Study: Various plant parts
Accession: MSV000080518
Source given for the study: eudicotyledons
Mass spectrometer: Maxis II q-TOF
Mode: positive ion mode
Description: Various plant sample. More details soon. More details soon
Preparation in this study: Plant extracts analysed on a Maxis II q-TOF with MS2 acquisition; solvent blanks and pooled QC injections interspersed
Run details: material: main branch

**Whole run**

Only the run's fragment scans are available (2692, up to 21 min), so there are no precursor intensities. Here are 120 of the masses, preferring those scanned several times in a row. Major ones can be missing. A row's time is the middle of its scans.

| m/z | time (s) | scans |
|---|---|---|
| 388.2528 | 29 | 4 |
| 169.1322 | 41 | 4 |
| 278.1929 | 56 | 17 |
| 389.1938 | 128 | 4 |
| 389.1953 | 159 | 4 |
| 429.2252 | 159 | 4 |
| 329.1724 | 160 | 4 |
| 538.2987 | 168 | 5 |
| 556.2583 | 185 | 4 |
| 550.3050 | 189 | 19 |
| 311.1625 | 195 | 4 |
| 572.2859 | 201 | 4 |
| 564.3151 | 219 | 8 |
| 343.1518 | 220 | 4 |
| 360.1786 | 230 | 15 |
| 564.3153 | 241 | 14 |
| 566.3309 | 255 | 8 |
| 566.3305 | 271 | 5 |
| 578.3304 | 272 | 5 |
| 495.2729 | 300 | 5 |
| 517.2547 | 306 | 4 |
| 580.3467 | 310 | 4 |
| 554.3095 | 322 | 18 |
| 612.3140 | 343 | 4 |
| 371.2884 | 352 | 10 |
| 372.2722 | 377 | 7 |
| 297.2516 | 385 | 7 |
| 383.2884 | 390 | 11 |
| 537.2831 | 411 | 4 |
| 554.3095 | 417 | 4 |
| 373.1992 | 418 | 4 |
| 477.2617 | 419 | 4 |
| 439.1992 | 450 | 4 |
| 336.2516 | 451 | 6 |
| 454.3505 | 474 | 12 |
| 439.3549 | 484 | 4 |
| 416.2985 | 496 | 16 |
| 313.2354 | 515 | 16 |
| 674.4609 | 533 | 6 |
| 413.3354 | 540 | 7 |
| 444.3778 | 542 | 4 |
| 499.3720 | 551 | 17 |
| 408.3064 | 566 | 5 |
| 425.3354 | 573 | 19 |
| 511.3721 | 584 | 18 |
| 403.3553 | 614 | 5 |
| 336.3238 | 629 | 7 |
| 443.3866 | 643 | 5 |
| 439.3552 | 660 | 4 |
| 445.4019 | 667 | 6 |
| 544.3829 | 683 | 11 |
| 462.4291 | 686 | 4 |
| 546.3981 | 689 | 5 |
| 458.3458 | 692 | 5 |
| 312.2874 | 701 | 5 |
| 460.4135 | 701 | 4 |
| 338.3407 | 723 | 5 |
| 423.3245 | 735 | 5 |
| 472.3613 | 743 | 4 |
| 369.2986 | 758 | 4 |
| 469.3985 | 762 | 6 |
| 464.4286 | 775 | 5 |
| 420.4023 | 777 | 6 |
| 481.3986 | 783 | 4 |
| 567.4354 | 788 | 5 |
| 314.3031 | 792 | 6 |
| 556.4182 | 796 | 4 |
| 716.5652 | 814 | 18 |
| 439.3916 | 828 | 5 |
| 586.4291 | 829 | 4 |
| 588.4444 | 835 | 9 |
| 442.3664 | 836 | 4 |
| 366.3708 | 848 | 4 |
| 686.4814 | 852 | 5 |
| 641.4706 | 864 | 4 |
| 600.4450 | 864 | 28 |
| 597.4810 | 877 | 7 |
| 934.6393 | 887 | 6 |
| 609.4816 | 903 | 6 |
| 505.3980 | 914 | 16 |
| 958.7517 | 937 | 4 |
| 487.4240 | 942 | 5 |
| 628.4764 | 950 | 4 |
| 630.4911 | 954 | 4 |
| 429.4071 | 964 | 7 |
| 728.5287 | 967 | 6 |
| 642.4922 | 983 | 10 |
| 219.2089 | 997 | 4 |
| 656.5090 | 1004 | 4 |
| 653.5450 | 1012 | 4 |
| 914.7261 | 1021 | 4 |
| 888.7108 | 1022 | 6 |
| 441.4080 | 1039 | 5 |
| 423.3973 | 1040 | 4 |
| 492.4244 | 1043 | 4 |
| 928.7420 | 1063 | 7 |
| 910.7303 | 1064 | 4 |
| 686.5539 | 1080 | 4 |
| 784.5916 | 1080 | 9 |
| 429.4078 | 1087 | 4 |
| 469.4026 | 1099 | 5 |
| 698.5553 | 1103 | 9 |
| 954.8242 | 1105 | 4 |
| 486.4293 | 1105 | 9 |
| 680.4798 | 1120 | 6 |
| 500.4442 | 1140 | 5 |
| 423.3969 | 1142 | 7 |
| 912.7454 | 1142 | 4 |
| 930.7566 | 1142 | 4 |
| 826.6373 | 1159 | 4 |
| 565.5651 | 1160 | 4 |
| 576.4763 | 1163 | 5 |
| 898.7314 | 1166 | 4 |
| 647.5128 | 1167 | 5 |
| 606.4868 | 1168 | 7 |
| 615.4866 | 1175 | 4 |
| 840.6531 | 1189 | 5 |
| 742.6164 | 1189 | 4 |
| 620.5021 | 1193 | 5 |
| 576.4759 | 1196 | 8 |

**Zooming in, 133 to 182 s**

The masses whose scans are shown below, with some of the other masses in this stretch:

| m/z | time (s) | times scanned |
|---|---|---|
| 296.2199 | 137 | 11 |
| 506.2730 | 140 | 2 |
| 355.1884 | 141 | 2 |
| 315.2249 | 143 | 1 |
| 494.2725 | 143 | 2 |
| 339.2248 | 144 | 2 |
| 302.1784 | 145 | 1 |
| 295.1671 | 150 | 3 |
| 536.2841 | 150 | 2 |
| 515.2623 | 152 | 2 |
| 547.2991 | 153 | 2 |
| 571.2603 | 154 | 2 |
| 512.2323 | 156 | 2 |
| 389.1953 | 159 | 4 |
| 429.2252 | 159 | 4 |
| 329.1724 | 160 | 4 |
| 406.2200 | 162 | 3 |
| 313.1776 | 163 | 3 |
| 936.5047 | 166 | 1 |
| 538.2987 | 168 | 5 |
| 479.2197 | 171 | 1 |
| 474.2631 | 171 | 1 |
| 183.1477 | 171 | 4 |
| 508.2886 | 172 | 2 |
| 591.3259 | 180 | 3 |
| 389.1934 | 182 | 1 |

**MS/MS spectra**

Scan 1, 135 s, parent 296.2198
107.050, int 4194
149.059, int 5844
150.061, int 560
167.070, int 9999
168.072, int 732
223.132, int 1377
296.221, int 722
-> Tentative composition C17H30NO3+.
Peaks: 296.221 C17H30NO3+ precursor; 223.132 C13H19O3+ (C4H11N lost); 167.070 C9H11O3+; 149.059 C9H9O2+; 107.050 C7H7O+

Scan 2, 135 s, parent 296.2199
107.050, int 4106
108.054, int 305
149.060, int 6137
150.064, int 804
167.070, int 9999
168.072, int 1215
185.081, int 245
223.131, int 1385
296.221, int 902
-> Tentative composition C17H30NO3+.
Peaks: 296.221 C17H30NO3+ precursor; 223.131 C13H19O3+ (C4H11N lost); 167.070 C9H11O3+; 149.060 C9H9O2+; 107.050 C7H7O+

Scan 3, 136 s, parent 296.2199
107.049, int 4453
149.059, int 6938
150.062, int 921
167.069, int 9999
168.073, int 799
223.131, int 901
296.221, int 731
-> Tentative composition C17H30NO3+.
Peaks: 296.221 C17H30NO3+ precursor; 223.131 C13H19O3+ (C4H11N lost); 167.069 C9H11O3+; 149.059 C9H9O2+; 107.049 C7H7O+

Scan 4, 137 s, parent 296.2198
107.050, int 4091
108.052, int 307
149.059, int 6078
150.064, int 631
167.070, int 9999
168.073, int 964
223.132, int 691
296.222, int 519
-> Tentative composition C17H30NO3+.
Peaks: 296.222 C17H30NO3+ precursor; 223.132 C13H19O3+ (C4H11N lost); 167.070 C9H11O3+; 149.059 C9H9O2+; 107.050 C7H7O+

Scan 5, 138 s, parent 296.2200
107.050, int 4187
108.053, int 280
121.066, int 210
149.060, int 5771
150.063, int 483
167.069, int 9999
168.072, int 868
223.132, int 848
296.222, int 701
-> Tentative composition C17H30NO3+.
Peaks: 296.222 C17H30NO3+ precursor; 223.132 C13H19O3+ (C4H11N lost); 167.069 C9H11O3+; 149.060 C9H9O2+; 107.050 C7H7O+

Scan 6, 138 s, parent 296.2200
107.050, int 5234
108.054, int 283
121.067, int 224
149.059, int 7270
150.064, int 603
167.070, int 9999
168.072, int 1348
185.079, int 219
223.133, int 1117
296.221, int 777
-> Tentative composition C17H30NO3+.
Peaks: 296.221 C17H30NO3+ precursor; 223.133 C13H19O3+ (C4H11N lost); 167.070 C9H11O3+; 149.059 C9H9O2+; 107.050 C7H7O+

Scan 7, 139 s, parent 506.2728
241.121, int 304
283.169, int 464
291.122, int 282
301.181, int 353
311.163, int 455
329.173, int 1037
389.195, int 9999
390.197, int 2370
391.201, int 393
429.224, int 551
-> C27H40NO8+; most likely C27H36O8 as [M+NH4]+. No structure assigned.
Peaks: 429.224 C25H33O6+ (C2H7NO2 lost); 389.195 C22H29O6+; 329.173 C20H25O4+; 311.163 C20H23O3+; 283.169 C19H23O2+

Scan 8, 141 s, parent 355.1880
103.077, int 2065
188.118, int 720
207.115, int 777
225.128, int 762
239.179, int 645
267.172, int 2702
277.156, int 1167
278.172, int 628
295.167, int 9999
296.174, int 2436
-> Ion formula C22H27O4+; adduct and structure open.
Peaks: 295.167 C20H23O2+ (C2H4O2 lost); 277.156 C20H21O+ (C2H6O3 lost); 267.172 C19H23O+ (C3H4O3 lost); 239.179 C18H23+; 225.128 C16H17O+; 207.115 C16H15+; 103.077 C5H11O2+

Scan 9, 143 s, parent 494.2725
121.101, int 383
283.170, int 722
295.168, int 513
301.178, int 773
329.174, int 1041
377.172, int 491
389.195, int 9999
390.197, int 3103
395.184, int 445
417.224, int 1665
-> Tentative formulas, best first: C30H40NO3S+ 0.10. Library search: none.

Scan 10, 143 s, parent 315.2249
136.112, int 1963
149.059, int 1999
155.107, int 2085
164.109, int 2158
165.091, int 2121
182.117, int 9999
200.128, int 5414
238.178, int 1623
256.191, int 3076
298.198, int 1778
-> Ion formula C16H31N2O4+; adduct and structure open.
Peaks: 298.198 C16H28NO4+ (NH3 lost); 256.191 C14H26NO3+ (C2H5NO lost); 238.178 C14H24NO2+ (C2H7NO2 lost); 200.128 C10H18NO3+; 182.117 C10H16NO2+; 165.091 C10H13O2+; 155.107 C9H15O2+; 149.059 C9H9O2+; 136.112 C9H14N+

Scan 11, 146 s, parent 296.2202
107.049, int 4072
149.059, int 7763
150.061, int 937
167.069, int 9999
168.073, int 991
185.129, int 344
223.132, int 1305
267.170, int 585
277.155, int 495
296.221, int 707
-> Tentative composition C17H30NO3+.
Peaks: 296.221 C17H30NO3+ precursor; 223.132 C13H19O3+ (C4H11N lost); 167.069 C9H11O3+; 149.059 C9H9O2+; 107.049 C7H7O+

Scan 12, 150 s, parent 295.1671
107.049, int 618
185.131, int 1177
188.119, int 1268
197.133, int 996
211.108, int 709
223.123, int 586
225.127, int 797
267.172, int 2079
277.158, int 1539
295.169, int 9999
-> Ion formula C20H23O2+; adduct and structure open. Possibly formed in the source.
Peaks: 295.169 C20H23O2+ precursor; 277.158 C20H21O+ (H2O lost); 267.172 C19H23O+ (CO lost); 225.127 C16H17O+ (C4H6O lost); 197.133 C15H17+ (C5H6O2 lost); 185.131 C14H17+; 107.049 C7H7O+

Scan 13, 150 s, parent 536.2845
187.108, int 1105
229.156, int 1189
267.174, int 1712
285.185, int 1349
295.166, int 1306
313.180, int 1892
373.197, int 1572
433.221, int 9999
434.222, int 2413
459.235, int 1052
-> C28H42NO9+; most likely C28H38O9 as [M+NH4]+. No structure assigned. This scan alone may not settle the call.
Peaks: 459.235 C26H35O7+ (C2H7NO2 lost); 433.221 C24H33O7+; 373.197 C22H29O5+; 313.180 C20H25O3+; 295.166 C20H23O2+; 285.185 C19H25O2+; 267.174 C19H23O+; 229.156 C16H21O+

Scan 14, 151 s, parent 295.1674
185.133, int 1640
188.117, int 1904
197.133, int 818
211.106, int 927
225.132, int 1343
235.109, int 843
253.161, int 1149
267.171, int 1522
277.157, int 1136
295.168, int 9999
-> Ion formula C20H23O2+; adduct and structure open. This scan alone may not settle the call.

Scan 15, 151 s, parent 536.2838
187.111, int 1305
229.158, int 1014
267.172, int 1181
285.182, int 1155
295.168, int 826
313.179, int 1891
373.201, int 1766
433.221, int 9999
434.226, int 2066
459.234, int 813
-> C28H42NO9+; most likely C28H38O9 as [M+NH4]+. No structure assigned. This scan alone may not settle the call.
Peaks: 459.234 C26H35O7+ (C2H7NO2 lost); 433.221 C24H33O7+; 373.201 C22H29O5+; 313.179 C20H25O3+; 295.168 C20H23O2+; 285.182 C19H25O2+; 267.172 C19H23O+; 229.158 C16H21O+; 187.111 C13H15O+

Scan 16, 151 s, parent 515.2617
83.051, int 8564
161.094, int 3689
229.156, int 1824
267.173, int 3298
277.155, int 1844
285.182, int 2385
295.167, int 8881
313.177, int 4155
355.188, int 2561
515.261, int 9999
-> Tentative composition C29H39O8+. Likely class: Prenol lipids.
Peaks: 515.261 C29H39O8+ precursor; 355.188 C22H27O4+; 313.177 C20H25O3+; 295.167 C20H23O2+; 285.182 C19H25O2+; 267.173 C19H23O+; 229.156 C16H21O+

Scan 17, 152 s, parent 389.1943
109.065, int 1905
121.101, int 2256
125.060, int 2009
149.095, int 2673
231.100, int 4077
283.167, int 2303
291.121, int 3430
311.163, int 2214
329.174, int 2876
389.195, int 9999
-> C22H29O6+; most likely C22H28O6 as [M+H]+. No structure assigned.
Peaks: 389.195 C22H29O6+ precursor; 329.174 C20H25O4+ (C2H4O2 lost); 311.163 C20H23O3+ (C2H6O3 lost); 291.121 C16H19O5+ (C6H10O lost); 283.167 C19H23O2+; 231.100 C14H15O3+; 149.095 C10H13O+; 125.060 C7H9O2+; 121.101 C9H13+; 109.065 C7H9O+

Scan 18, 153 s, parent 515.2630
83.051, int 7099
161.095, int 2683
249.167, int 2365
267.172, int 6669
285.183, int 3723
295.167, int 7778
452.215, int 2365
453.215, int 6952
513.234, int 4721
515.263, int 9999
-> Tentative composition C29H39O8+.
Peaks: 515.263 C29H39O8+ precursor; 295.167 C20H23O2+; 285.183 C19H25O2+; 267.172 C19H23O+; 249.167 C12H25O5+; 161.095 C11H13O+

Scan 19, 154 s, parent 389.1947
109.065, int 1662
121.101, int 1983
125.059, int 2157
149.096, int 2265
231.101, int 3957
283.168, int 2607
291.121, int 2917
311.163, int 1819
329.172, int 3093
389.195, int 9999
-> C22H29O6+; most likely C22H28O6 as [M+H]+. No structure assigned. This scan alone may not settle the call.
Peaks: 389.195 C22H29O6+ precursor; 329.172 C20H25O4+ (C2H4O2 lost); 311.163 C20H23O3+ (C2H6O3 lost); 291.121 C16H19O5+ (C6H10O lost); 283.168 C19H23O2+; 231.101 C14H15O3+; 149.096 C10H13O+; 125.059 C7H9O2+; 121.101 C9H13+; 109.065 C7H9O+

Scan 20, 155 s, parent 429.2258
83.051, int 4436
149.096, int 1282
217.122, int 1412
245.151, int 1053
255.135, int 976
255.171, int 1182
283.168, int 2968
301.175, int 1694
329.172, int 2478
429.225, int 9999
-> Tentative composition C25H33O6+. Another ion of the same compound would help confirm this.
Peaks: 429.225 C25H33O6+ precursor; 329.172 C20H25O4+; 283.168 C19H23O2+; 255.171 C18H23O+; 255.135 C17H19O2+; 245.151 C16H21O2+; 217.122 C14H17O2+; 149.096 C10H13O+; 83.051 C5H7O+

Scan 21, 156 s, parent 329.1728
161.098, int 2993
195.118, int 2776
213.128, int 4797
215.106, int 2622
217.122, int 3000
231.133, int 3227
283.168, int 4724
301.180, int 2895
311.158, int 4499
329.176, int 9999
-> Tentative composition C20H25O4+.
Peaks: 329.176 C20H25O4+ precursor; 301.180 C19H25O3+ (CO lost); 283.168 C19H23O2+ (CH2O2 lost); 217.122 C14H17O2+; 215.106 C14H15O2+; 213.128 C15H17O+; 195.118 C15H15+; 161.098 C11H13O+

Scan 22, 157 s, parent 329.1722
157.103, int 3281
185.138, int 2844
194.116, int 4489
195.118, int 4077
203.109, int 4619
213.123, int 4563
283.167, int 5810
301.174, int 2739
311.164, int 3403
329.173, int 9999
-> Tentative composition C20H25O4+.

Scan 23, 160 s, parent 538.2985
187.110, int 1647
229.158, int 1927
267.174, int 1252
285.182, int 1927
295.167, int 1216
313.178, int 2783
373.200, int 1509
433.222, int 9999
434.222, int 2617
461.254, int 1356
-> C28H44NO9+; most likely C28H40O9 as [M+NH4]+. No structure assigned.
Peaks: 461.254 C26H37O7+ (C2H7NO2 lost); 433.222 C24H33O7+; 373.200 C22H29O5+; 313.178 C20H25O3+; 295.167 C20H23O2+; 285.182 C19H25O2+; 267.174 C19H23O+; 229.158 C16H21O+; 187.110 C13H15O+

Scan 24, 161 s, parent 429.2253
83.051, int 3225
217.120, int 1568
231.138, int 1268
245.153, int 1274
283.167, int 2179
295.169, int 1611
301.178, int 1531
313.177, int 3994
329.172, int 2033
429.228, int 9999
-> Tentative composition C25H33O6+. Another ion of the same compound would help confirm this.
Peaks: 429.228 C25H33O6+ precursor; 329.172 C20H25O4+; 313.177 C20H25O3+; 301.178 C19H25O3+; 295.169 C20H23O2+; 283.167 C19H23O2+; 245.153 C16H21O2+; 231.138 C15H19O2+; 217.120 C14H17O2+; 83.051 C5H7O+

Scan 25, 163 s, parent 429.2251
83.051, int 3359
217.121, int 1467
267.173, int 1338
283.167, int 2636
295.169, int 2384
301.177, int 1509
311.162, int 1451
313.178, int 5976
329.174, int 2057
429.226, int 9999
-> Tentative composition C25H33O6+. Another ion of the same compound would help confirm this.
Peaks: 429.226 C25H33O6+ precursor; 329.174 C20H25O4+; 313.178 C20H25O3+; 311.162 C20H23O3+; 301.177 C19H25O3+; 295.169 C20H23O2+; 283.167 C19H23O2+; 267.173 C19H23O+; 217.121 C14H17O2+; 83.051 C5H7O+

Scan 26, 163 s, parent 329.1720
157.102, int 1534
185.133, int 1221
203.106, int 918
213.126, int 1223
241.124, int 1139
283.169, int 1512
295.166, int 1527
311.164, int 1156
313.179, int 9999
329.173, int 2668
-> Tentative composition C20H25O4+.

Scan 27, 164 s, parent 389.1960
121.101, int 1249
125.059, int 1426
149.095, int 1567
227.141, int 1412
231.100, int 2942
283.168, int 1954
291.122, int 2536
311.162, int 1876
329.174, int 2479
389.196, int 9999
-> C22H29O6+; most likely C22H28O6 as [M+H]+. No structure assigned.
Peaks: 389.196 C22H29O6+ precursor; 329.174 C20H25O4+ (C2H4O2 lost); 311.162 C20H23O3+ (C2H6O3 lost); 291.122 C16H19O5+ (C6H10O lost); 283.168 C19H23O2+; 231.100 C14H15O3+; 227.141 C16H19O+; 149.095 C10H13O+; 125.059 C7H9O2+; 121.101 C9H13+

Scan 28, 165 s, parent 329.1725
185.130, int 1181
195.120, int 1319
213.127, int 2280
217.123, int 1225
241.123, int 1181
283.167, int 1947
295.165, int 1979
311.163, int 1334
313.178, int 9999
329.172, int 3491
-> Tentative composition C20H25O4+.

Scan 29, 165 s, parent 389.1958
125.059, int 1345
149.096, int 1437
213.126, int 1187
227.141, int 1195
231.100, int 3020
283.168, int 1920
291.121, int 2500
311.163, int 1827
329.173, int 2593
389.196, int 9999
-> C22H29O6+; most likely C22H28O6 as [M+H]+. No structure assigned.
Peaks: 389.196 C22H29O6+ precursor; 329.173 C20H25O4+ (C2H4O2 lost); 311.163 C20H23O3+ (C2H6O3 lost); 291.121 C16H19O5+ (C6H10O lost); 283.168 C19H23O2+; 231.100 C14H15O3+; 227.141 C16H19O+; 213.126 C15H17O+; 149.096 C10H13O+; 125.059 C7H9O2+

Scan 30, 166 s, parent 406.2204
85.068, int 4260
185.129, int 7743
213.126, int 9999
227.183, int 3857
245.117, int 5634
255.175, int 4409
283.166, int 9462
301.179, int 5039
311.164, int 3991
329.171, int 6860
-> No formula scored well. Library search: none.

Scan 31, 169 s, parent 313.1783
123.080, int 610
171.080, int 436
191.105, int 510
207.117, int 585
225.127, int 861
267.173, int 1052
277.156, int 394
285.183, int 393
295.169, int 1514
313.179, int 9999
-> Tentative composition C20H25O3+. This scan alone may not settle the call.
Peaks: 313.179 C20H25O3+ precursor; 295.169 C20H23O2+ (H2O lost); 285.183 C19H25O2+ (CO lost); 277.156 C20H21O+ (2 H2O lost); 267.173 C19H23O+ (CH2O2 lost); 225.127 C16H17O+ (C4H8O2 lost); 207.117 C16H15+; 191.105 C12H15O2+; 171.080 C12H11O+; 123.080 C8H11O+

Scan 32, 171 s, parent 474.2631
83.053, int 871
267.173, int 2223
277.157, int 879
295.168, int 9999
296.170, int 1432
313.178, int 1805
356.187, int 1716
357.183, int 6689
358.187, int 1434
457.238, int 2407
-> Precursor loses NH3 to 457.238. Tentative formulas, best first: C22H40N3O6S+ 0.42; C23H41NO7P+ 0.11. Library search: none.

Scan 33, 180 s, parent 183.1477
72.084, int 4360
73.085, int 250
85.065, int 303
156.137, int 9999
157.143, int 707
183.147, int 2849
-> C10H19N2O+; most likely C10H18N2O as [M+H]+. No structure assigned.
Peaks: 183.147 C10H19N2O+ precursor; 156.137 C9H18NO+ (HCN lost)
Ranked candidates: N-(1-cyano-2-methylpropyl)-3-methylbutanamide, CC(C)CC(=O)NC(C#N)C(C)C as [M+H]+: 0.08; Valrocemide, CCCC(CCC)C(=O)NCC(N)=O as [M+H-H2O]+: 0.04; N-(1-cyano-2-methylpropyl)-2,2-dimethylpropanamide, CC(C)C(C#N)NC(=O)C(C)(C)C as [M+H]+: 0.04; none of these: 0.84

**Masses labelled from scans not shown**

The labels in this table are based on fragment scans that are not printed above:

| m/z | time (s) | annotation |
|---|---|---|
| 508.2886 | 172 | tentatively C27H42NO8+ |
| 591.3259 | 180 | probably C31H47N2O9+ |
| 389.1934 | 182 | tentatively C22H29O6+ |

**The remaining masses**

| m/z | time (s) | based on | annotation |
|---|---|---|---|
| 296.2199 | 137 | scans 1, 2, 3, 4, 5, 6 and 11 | tentatively C17H30NO3+ |
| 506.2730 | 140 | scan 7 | probably C27H36O8 [M+NH4]+ |
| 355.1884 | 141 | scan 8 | C22H27O4+ |
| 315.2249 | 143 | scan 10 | C16H31N2O4+ |
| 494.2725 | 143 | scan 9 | unknown |
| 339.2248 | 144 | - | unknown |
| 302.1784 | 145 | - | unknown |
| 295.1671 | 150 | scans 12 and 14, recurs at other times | C20H23O2+ (perhaps background, or a peak's tail) |
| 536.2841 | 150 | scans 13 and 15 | probably C28H38O9 [M+NH4]+ |
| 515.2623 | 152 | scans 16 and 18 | tentatively C29H39O8+ |
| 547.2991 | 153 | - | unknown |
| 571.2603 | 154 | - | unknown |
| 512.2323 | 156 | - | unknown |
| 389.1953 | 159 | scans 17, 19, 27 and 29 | probably C22H28O6 [M+H]+ |
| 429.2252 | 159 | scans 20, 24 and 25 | tentatively C25H33O6+ |
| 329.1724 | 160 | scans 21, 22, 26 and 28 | tentatively C20H25O4+ |
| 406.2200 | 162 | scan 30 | unknown |
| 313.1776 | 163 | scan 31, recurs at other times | tentatively C20H25O3+ (perhaps background, or a peak's tail) |
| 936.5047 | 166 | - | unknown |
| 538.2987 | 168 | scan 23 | probably C28H40O9 [M+NH4]+ |
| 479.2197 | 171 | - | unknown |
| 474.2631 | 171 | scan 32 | unknown |
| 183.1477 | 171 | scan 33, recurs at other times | probably C10H18N2O [M+H]+ (perhaps background, or a peak's tail) |